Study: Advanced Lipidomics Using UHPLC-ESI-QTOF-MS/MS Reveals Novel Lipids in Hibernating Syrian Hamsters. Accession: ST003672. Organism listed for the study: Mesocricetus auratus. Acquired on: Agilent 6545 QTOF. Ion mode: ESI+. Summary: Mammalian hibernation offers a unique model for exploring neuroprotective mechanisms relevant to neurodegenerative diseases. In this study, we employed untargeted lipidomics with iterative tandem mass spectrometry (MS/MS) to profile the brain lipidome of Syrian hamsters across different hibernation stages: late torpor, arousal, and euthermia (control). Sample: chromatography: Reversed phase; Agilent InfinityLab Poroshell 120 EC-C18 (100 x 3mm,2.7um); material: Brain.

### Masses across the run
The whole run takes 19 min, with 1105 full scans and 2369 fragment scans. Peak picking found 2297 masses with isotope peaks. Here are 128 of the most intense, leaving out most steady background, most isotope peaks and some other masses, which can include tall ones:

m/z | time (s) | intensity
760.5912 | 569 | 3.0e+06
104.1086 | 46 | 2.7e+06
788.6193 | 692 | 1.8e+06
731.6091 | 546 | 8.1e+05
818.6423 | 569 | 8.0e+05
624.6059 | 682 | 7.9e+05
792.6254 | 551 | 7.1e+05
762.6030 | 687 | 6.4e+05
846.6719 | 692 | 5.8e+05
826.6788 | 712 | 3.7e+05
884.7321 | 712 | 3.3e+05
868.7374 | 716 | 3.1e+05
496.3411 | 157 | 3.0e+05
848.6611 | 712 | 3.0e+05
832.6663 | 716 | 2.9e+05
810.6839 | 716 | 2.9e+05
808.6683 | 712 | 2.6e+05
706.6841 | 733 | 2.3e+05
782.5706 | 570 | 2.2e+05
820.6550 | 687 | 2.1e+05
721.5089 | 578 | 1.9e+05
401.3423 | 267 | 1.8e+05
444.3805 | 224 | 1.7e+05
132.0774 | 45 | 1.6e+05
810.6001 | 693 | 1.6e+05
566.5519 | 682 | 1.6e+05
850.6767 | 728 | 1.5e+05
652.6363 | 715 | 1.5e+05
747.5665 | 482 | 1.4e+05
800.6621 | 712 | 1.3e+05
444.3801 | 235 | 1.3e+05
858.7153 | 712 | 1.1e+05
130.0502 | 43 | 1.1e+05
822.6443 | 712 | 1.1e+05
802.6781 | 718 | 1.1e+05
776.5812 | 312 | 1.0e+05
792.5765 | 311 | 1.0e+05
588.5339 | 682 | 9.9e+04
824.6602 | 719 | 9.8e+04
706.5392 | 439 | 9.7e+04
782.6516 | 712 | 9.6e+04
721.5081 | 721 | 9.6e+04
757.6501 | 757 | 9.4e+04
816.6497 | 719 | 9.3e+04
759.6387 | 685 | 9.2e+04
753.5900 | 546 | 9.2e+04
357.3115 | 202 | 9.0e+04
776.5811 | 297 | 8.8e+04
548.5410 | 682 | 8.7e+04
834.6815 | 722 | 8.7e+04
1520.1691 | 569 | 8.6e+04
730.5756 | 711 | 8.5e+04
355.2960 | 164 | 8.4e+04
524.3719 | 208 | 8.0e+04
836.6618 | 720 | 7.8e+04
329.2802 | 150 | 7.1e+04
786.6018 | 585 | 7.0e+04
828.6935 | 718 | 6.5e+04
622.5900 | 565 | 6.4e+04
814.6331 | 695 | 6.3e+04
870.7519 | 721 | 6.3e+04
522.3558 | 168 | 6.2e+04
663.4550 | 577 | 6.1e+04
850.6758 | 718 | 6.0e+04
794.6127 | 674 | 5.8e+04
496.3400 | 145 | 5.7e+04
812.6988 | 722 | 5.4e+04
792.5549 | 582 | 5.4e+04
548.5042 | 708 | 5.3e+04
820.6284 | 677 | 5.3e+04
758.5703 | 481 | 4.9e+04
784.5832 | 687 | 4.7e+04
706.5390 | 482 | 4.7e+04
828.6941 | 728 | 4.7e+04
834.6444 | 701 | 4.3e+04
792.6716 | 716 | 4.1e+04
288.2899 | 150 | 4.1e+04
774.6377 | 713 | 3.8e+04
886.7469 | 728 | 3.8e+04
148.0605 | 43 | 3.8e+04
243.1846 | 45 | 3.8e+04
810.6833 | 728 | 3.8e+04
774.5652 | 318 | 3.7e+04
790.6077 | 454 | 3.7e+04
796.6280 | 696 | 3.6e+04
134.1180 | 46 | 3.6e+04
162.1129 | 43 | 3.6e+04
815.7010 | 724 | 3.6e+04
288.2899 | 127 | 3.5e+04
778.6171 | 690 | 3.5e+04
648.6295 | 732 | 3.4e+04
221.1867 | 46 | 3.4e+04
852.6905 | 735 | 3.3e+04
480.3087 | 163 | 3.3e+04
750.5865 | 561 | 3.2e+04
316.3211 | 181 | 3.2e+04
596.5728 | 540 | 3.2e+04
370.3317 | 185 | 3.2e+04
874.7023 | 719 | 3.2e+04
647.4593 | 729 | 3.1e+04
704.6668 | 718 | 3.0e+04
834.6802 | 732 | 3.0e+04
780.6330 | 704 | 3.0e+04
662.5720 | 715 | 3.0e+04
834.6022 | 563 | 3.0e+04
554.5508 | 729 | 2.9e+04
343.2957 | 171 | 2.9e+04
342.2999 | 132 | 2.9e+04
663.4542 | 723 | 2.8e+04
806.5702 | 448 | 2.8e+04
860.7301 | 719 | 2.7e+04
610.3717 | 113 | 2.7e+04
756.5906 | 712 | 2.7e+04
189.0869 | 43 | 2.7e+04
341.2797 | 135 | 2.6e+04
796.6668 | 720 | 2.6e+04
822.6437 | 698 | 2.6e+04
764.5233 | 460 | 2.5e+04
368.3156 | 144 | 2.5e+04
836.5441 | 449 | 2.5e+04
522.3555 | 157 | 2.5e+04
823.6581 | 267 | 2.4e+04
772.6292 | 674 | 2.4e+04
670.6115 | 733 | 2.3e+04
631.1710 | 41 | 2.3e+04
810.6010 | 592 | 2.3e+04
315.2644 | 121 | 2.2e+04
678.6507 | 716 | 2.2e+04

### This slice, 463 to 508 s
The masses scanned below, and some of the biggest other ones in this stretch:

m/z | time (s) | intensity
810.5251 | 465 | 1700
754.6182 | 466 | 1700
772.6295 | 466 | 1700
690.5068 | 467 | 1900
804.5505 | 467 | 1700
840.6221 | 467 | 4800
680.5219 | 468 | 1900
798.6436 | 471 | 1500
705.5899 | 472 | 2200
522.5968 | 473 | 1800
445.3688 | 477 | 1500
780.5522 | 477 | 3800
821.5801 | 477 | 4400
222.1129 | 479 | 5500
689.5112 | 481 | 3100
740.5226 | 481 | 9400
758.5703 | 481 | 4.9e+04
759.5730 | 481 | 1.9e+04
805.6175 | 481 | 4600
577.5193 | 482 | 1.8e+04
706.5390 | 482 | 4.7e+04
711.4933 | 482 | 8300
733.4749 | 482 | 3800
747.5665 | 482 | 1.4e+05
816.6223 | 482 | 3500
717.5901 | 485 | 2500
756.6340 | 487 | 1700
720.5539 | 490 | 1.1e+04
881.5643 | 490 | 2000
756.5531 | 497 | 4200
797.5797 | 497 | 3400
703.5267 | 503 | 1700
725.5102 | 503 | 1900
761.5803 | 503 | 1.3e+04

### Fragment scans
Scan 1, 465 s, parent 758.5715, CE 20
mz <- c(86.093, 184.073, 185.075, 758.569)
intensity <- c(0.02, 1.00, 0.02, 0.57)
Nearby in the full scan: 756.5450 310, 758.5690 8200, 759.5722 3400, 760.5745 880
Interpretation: C42H81NO8P+; most likely C42H80NO8P as [M+H]+. No structure assigned. (p = 0.94). Likely class: Glycerophospholipids.
Fragment ions:
  184.073: C5H15NO4P+
  758.569: C42H81NO8P+ precursor

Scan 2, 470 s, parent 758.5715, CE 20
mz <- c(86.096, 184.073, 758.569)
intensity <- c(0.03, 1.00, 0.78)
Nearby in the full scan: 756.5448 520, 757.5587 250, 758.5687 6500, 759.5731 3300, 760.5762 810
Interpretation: Likely the lipid PC 34:2 (C42H80NO8P, [M+H]+). (p = 0.88).
Fragment ions:
  184.073: C5H15NO4P+
  758.569: C42H81NO8P+ precursor

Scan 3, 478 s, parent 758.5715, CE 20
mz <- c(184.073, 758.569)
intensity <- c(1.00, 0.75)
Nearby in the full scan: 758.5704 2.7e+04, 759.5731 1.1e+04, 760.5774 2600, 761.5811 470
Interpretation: Lipid: PC 34:2 (C42H80NO8P, [M+H]+).
Fragment ions:
  184.073: C5H15NO4P+
  758.569: C42H81NO8P+ precursor

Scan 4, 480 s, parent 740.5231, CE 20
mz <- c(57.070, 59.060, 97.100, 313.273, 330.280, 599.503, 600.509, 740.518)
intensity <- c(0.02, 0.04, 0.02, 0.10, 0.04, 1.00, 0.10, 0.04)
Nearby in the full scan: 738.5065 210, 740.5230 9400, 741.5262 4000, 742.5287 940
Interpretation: PE 36:4, C41H74NO8P, [M+H]+; phosphatidylethanolamine by its class-specific fragments.
Fragment ions:
  313.273: C19H37O3+
  599.503: C39H67O4+ (C2H8NO4P lost)
  740.518: C41H75NO8P+ precursor

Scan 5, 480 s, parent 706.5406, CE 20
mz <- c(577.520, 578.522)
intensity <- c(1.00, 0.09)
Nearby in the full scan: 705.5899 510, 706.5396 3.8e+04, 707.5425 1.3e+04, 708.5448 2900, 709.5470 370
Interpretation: [M+NH4]+ of C38H73O8P; probably CCCCCCCCC=CCCCCCCCC(=O)OC(COC(=O)CCCCCCCCCCCCCCC)COP(=O)(O)OC or a near isomer. (p = 0.74). Likely class: Glycerophospholipids.
Fragment ions:
  577.520: C37H69O4+

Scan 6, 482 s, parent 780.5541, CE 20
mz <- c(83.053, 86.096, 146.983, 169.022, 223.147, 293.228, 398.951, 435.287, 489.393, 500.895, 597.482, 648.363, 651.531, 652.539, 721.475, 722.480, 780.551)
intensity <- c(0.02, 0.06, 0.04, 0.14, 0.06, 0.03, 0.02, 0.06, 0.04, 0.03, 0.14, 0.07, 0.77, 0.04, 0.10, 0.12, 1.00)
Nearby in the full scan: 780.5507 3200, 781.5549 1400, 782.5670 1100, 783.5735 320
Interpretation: Ion formula probably C42H80NNaO8P+. (p = 0.70). Likely class: Glycerophospholipids.
Fragment ions:
  86.096: C5H12N+
  146.983: C4H4O4P+
  223.147: C17H19+
  435.287: C22H44O6P+
  489.393: C31H53O4+
  652.539: C37H76NNaO4P+ (C5H4O4 lost)
  721.475: C39H71NaO8P+ (C3H9N lost)
  780.551: C42H80NNaO8P+ precursor

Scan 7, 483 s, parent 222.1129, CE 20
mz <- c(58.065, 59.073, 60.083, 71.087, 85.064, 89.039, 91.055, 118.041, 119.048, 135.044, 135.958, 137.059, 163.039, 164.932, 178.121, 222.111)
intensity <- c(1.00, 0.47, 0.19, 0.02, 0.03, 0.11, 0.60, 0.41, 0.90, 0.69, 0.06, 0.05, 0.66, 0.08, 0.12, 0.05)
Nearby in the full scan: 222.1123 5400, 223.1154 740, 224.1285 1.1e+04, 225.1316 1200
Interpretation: Composition C12H16NO3+; not identified further. (p = 1.00).
Fragment ions:
  58.065: C3H8N+ (C9H8O3 lost)
  89.039: C7H5+ (C5H11NO3 lost)
  91.055: C7H7+ (C5H9NO3 lost)
  118.041: C8H6O+•
  135.044: C8H7O2+ (C4H9NO lost)
  137.059: C8H9O2+ (C4H7NO lost)
  163.039: C9H7O3+ (C3H9N lost)
  222.111: C12H16NO3+ precursor

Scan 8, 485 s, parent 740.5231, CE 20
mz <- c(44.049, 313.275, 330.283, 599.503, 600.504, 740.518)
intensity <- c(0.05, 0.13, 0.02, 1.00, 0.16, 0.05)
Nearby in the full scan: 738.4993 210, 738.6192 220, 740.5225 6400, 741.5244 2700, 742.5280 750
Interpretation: phosphatidylethanolamine; PE 36:4; C41H74NO8P; [M+H]+.
Fragment ions:
  44.049: C2H6N+
  313.275: C19H37O3+
  599.503: C39H67O4+ (C2H8NO4P lost)
  740.518: C41H75NO8P+ precursor

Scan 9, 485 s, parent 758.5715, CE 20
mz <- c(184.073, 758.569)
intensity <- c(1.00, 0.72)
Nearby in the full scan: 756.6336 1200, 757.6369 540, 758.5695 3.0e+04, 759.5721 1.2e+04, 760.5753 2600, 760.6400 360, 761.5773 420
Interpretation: C42H81NO8P+; most likely C42H80NO8P as [M+H]+. No structure assigned. (p = 0.94). Likely class: Glycerophospholipids.
Fragment ions:
  184.073: C5H15NO4P+
  758.569: C42H81NO8P+ precursor

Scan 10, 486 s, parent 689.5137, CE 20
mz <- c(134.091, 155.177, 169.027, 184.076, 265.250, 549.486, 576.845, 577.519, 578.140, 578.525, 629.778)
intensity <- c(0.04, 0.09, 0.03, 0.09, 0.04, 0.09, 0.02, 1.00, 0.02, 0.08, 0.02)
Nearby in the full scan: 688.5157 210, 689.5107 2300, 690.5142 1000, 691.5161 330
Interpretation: Comes out with scan 5, and the two masses fit one molecule, C38H73O8P, as [M+NH4]+ there and [M+H]+ here. So this ion is probably C38H74O8P+.
Fragment ions:
  549.486: C35H65O4+ (C3H9O4P lost)
  577.519: C37H69O4+ (CH5O4P lost)
Candidates for C38H73O8P [M+H]+, with the chance of each:
  CCCCCCCCC=CCCCCCCCC(=O)OC(COC(=O)CCCCCCCCCCCCCCC)COP(=O)(O)OC 0.20
  CCCCCCCCCC=CCCCCCCCCCC(=O)OC(COC(=O)CCCCCCCCCCCC)COP(=O)(O)OC 0.12
  CCCCCCCCCC=CCCCCCCCC(=O)OC(COC(=O)CCCCCCCCCCCCCC)COP(=O)(O)OC 0.11
  CCCCCCCCC=CCCCCCCCCCC(=O)OC(COC(=O)CCCCCCCCCCCCC)COP(=O)(O)OC 0.05
  CCCCCCC=CCCCCCCCCCC(=O)OC(COC(=O)CCCCCCCCCCCCCCC)COP(=O)(O)OC 0.05
  other 0.47

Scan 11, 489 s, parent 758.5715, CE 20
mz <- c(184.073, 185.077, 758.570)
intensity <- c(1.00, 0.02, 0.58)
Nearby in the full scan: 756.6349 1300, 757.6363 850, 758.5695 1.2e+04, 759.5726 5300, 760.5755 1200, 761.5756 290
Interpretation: phosphatidylcholine; PC 34:2; C42H80NO8P; [M+H]+. Sum composition; the individual chains are not resolved.
Fragment ions:
  184.073: C5H15NO4P+
  758.570: C42H81NO8P+ precursor

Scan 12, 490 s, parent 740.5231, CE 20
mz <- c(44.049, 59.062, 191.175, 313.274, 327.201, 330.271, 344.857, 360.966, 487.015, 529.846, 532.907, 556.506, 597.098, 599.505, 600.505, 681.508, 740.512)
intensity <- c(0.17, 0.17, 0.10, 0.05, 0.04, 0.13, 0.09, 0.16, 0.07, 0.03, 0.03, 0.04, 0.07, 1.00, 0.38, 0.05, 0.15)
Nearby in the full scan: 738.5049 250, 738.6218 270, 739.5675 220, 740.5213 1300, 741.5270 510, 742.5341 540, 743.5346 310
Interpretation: [M+H]+ of PE 36:4, C41H74NO8P (rule-based lipid annotation). Only the total of carbons and double bonds is known.
Fragment ions:
  44.049: C2H6N+
  313.274: C19H37O3+
  599.505: C39H67O4+ (C2H8NO4P lost)

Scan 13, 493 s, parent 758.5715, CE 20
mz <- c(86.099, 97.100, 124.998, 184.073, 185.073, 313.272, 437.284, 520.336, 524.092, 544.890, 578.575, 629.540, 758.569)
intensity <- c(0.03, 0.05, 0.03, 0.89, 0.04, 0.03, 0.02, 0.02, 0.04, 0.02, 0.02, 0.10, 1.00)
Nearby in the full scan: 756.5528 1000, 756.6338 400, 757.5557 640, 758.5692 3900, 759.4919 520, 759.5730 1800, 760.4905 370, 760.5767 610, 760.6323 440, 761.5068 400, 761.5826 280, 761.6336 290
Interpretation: [M+H]+ of PC 34:2, C42H80NO8P (rule-based lipid annotation).
Fragment ions:
  97.100: C7H13+
  184.073: C5H15NO4P+
  758.569: C42H81NO8P+ precursor

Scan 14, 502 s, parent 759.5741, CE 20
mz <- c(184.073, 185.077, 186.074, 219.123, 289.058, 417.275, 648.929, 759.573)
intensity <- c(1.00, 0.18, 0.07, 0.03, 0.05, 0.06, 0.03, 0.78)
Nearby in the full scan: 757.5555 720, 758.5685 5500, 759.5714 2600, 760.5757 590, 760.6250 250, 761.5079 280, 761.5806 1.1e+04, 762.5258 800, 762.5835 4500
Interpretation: A weak lead: PC 34:2, C42H80NO8P, [M+H]+. The selected precursor is its M+1 isotope peak. (p = 0.50)

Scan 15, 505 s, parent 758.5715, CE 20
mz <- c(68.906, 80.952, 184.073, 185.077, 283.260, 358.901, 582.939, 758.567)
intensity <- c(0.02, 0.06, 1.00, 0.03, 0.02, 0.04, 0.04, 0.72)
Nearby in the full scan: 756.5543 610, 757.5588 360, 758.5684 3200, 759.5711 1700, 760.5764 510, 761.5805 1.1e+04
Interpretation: phosphatidylcholine; PC 34:2; C42H80NO8P; [M+H]+.
Fragment ions:
  184.073: C5H15NO4P+
  758.567: C42H81NO8P+ precursor

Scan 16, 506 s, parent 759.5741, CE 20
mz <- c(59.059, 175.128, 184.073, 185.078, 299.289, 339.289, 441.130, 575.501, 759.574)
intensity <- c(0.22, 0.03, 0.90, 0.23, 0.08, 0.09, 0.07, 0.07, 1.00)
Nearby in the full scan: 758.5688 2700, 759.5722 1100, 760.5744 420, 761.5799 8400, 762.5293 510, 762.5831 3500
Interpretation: Lipid PC 34:2 (C42H80NO8P, [M+H]+); chains and positions are not fixed. The selected precursor is its M+1 isotope peak. (p = 0.93)

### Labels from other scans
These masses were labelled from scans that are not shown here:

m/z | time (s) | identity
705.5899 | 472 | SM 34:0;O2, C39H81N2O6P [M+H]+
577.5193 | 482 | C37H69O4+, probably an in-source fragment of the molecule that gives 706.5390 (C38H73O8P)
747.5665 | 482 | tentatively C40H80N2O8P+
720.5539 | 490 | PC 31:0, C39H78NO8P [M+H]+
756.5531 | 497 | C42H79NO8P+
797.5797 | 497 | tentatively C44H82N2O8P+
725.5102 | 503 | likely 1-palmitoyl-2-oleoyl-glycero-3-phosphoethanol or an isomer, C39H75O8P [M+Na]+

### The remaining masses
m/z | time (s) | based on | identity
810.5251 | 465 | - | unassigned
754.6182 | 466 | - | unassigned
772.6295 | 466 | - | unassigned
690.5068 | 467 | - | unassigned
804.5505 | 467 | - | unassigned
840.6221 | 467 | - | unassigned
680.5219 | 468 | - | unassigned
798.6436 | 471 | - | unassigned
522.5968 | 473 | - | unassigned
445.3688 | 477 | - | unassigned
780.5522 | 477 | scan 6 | tentatively C42H80NNaO8P+
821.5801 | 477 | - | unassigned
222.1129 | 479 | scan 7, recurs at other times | C12H16NO3+ (perhaps background, or a peak's tail)
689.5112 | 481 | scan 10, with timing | probably [M+H]+ of the molecule that gives 706.5390 (C38H73O8P)
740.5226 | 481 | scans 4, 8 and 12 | PE 36:4, C41H74NO8P [M+H]+
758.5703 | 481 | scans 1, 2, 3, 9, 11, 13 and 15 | likely PC 34:2, C42H80NO8P [M+H]+
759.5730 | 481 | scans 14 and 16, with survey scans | probably an isotope peak of 758.5703
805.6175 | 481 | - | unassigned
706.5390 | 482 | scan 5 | likely CCCCCCCCC=CCCCCCCCC(=O)OC(COC(=O)CCCCCCCCCCCCCCC)COP(=O)(O)OC or an isomer, C38H73O8P [M+NH4]+
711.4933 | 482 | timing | probably [M+Na]+ of the molecule that gives 706.5390 (C38H73O8P)
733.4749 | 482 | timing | probably [M+2Na-H]+ of the molecule that gives 706.5390 (C38H73O8P)
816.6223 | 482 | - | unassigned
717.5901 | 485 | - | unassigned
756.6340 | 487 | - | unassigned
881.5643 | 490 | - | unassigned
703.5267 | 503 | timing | probably [M+H]+ of the molecule that gives 725.5102 (C39H75O8P)
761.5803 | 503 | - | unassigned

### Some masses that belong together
- At 482 s, 5 masses probably come from one molecule, likely CCCCCCCCC=CCCCCCCCC(=O)OC(COC(=O)CCCCCCCCCCCCCCC)COP(=O)(O)OC or an isomer (C38H73O8P): 706.5390 [M+NH4]+, 689.5112 [M+H]+, 711.4933 [M+Na]+, 733.4749 [M+2Na-H]+ and 577.5193 fragment.
- At 503 s, 2 masses probably come from one molecule, likely 1-palmitoyl-2-oleoyl-glycero-3-phosphoethanol or an isomer (C39H75O8P): 725.5102 [M+Na]+ and 703.5267 [M+H]+.